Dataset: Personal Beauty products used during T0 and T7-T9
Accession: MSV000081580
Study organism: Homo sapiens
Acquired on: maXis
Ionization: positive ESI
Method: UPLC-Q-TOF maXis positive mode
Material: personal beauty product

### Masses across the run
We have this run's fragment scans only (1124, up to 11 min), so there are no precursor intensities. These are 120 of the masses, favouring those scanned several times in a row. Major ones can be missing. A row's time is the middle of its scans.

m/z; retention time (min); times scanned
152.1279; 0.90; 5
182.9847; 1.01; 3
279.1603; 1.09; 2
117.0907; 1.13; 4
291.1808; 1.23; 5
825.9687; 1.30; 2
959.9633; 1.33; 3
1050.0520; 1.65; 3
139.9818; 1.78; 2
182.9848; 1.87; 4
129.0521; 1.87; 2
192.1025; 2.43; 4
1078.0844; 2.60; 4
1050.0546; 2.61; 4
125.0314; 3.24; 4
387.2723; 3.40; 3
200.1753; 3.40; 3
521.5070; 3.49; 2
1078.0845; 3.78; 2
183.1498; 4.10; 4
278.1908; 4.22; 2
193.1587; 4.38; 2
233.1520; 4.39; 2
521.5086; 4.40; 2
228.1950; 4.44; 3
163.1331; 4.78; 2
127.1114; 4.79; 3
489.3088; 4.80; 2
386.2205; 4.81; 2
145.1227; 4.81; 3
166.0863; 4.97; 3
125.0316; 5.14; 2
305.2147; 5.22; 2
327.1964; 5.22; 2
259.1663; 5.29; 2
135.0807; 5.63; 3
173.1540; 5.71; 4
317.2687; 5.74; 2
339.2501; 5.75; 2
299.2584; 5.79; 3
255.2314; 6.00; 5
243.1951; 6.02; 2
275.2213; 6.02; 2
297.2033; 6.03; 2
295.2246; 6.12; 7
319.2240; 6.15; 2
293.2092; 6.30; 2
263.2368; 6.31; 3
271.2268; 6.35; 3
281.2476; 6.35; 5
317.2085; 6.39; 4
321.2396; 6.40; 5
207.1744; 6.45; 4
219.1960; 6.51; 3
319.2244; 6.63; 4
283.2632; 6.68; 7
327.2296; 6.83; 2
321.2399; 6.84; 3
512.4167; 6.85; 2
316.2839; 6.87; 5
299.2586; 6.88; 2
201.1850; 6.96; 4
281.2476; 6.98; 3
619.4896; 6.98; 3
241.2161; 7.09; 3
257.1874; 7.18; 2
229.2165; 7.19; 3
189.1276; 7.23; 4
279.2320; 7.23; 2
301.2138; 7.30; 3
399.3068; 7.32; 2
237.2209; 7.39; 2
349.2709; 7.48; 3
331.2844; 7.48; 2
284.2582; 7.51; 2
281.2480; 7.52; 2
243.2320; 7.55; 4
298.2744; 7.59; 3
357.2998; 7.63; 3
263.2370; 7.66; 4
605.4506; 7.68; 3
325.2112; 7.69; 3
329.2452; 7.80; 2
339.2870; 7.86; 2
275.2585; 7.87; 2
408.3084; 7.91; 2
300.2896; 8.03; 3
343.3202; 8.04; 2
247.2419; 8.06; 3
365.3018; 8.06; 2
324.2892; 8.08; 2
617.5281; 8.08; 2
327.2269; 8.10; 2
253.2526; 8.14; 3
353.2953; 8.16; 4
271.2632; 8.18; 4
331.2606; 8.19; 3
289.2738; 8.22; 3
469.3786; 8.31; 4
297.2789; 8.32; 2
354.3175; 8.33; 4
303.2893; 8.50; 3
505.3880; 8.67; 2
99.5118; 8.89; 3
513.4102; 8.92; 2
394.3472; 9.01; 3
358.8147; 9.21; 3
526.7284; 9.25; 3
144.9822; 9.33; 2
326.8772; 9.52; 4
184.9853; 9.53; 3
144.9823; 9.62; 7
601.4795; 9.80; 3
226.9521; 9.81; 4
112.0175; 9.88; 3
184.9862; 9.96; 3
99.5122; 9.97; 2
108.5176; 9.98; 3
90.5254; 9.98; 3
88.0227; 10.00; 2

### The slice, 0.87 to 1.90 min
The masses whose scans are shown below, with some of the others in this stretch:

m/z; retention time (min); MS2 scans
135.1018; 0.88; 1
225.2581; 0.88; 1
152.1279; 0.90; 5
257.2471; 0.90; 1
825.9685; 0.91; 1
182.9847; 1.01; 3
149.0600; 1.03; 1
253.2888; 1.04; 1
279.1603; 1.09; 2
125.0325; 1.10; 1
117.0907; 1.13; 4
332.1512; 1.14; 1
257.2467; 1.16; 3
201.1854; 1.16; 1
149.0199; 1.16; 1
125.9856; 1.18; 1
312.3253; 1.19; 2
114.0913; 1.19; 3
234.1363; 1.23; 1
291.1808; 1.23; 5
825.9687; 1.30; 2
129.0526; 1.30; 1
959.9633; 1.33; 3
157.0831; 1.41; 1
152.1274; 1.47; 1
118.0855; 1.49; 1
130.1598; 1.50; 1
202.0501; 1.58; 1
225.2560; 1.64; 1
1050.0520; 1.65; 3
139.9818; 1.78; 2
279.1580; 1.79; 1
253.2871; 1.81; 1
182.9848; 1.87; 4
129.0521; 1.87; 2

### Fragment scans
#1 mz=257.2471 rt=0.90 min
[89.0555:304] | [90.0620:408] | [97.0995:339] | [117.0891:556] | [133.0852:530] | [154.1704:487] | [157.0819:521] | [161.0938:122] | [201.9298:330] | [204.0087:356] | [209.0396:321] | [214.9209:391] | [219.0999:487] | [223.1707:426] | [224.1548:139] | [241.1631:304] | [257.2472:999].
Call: Tentative composition C16H33O2+. A better scan would help confirm this. Some main peaks are unassigned, so the spectrum may be mixed.

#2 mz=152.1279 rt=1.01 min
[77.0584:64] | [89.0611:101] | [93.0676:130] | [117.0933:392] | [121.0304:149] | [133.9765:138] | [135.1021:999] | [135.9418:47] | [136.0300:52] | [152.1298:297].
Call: Ion C6H18NO3+, likely [M+NH4]+ of C6H14O3; structure open. A better scan would help confirm this.
Peak formulas, by exact mass: 77.0584 C3H9O2+ loss of C3H9NO; 135.1021 C6H15O3+ loss of NH3; 152.1298 C6H18NO3+ (precursor)
Candidates for C6H14O3 [M+NH4]+, with the chance of each: 1,1'-oxydi-2-propanol, CC(O)COCC(C)O (0.12); 2-(2-Ethoxyethoxy)ethanol, CCOCCOCCO (0.09); none of these (0.79)

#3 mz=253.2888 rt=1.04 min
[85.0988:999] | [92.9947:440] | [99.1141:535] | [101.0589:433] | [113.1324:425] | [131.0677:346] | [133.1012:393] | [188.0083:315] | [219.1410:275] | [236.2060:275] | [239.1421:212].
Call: Small ions: 113.1324 C8H17+.

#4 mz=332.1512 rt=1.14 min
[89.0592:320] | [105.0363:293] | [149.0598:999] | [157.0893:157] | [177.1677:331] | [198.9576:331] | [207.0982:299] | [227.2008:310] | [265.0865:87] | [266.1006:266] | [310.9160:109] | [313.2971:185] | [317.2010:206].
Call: The ion is C18H22NO5+. A better scan would help confirm this.

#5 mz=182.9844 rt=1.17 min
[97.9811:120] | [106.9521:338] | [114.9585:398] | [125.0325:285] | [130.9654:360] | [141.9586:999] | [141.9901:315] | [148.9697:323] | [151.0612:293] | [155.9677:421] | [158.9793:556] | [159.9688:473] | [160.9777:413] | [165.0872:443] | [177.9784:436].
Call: Likely inorganic or metal-containing ion. A better scan would help confirm this.

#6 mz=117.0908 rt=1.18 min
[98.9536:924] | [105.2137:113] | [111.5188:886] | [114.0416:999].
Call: Tentative composition C6H13O2+. A better scan would help confirm this. Some main peaks are unassigned, so the spectrum may be mixed.

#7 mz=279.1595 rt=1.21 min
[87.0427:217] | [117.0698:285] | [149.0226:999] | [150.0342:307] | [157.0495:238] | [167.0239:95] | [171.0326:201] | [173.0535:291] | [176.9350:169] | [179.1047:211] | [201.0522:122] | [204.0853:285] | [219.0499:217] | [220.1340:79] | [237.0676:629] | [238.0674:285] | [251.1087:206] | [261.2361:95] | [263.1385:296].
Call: Ion C16H23O4+, likely [M+H]+ of C16H22O4; structure open. Some main peaks are unassigned, so the spectrum may be mixed.

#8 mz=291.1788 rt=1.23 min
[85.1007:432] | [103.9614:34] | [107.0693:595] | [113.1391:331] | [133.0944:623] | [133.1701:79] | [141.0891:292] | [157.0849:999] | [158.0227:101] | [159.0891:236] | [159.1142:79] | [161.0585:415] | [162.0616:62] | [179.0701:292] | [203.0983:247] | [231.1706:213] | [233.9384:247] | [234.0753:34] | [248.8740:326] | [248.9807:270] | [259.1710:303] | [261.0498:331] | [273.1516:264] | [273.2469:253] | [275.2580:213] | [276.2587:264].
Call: Small ions: 107.0693 C4H11O3+, 85.1007 C6H13+.

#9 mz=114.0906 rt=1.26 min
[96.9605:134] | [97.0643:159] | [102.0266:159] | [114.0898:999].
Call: The ion is C6H12NO+. A better scan would help confirm this.

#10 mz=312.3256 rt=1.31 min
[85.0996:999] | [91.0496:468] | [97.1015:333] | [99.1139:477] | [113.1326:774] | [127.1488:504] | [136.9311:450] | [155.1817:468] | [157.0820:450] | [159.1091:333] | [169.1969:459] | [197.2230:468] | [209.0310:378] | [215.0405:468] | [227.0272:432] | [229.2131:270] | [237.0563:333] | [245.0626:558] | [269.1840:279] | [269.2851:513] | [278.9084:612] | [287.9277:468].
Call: Tentative composition C20H42NO+. Some main peaks are unassigned, so the spectrum may be mixed.

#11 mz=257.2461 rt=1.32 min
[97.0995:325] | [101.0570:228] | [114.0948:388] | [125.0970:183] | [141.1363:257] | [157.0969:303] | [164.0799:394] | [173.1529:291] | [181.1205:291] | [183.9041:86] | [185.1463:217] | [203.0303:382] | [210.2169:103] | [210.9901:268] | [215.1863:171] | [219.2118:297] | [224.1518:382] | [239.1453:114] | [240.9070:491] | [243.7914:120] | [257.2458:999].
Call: Tentative composition C16H33O2+. A better scan would help confirm this. Some main peaks are unassigned, so the spectrum may be mixed.

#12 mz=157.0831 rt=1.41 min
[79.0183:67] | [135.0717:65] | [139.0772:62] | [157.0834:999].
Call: The ion is C6H14NaO3+. This ion alone may not settle the call.

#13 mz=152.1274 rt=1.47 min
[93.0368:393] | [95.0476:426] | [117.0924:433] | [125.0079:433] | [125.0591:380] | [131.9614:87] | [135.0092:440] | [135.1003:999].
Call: The ion is C6H18NO3+. A better scan would help confirm this. Some main peaks are unassigned, so the spectrum may be mixed.

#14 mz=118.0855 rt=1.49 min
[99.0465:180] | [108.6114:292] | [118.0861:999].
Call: Tentative composition C5H12NO2+. A better scan would help confirm this.

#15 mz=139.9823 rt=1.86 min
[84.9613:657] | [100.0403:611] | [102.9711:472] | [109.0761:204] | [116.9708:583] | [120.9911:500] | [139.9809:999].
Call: Likely inorganic or metal-containing ion. A better scan would help confirm this.

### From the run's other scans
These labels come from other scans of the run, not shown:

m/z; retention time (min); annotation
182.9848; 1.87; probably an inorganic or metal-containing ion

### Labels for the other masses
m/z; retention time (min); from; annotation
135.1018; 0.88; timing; probably [M+H]+ of the molecule that gives 152.1279 (C6H14O3)
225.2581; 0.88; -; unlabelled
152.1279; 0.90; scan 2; probably C6H14O3 [M+NH4]+
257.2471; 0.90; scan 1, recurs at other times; tentatively C16H33O2+ (the spectrum may be mixed) (perhaps background, or a peak's tail)
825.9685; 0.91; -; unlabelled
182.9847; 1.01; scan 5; probably an inorganic or metal-containing ion
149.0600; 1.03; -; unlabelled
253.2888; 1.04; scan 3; unlabelled
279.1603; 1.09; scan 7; probably C16H22O4 [M+H]+ (the spectrum may be mixed)
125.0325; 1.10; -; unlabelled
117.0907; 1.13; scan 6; tentatively C6H13O2+ (the spectrum may be mixed)
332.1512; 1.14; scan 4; probably C18H22NO5+
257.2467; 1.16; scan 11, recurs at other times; tentatively C16H33O2+ (the spectrum may be mixed) (perhaps background, or a peak's tail)
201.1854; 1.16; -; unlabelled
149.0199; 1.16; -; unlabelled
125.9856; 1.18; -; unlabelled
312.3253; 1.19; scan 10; tentatively C20H42NO+ (the spectrum may be mixed)
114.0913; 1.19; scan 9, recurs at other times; probably C6H12NO+ (perhaps background, or a peak's tail)
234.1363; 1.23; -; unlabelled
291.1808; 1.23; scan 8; unlabelled
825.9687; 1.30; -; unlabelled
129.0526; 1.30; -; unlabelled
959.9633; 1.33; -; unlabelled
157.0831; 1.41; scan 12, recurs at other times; probably C6H14NaO3+ (perhaps background, or a peak's tail)
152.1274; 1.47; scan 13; probably C6H18NO3+ (the spectrum may be mixed)
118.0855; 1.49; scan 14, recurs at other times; tentatively C5H12NO2+ (perhaps background, or a peak's tail)
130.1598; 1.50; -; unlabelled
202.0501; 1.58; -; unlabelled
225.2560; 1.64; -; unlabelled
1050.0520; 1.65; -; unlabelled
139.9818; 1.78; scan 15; probably an inorganic or metal-containing ion
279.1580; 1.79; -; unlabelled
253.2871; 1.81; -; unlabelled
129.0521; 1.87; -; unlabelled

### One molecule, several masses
- At 0.90 min, 2 masses probably come from one molecule, C6H14O3: 152.1279 [M+NH4]+ and 135.1018 [M+H]+.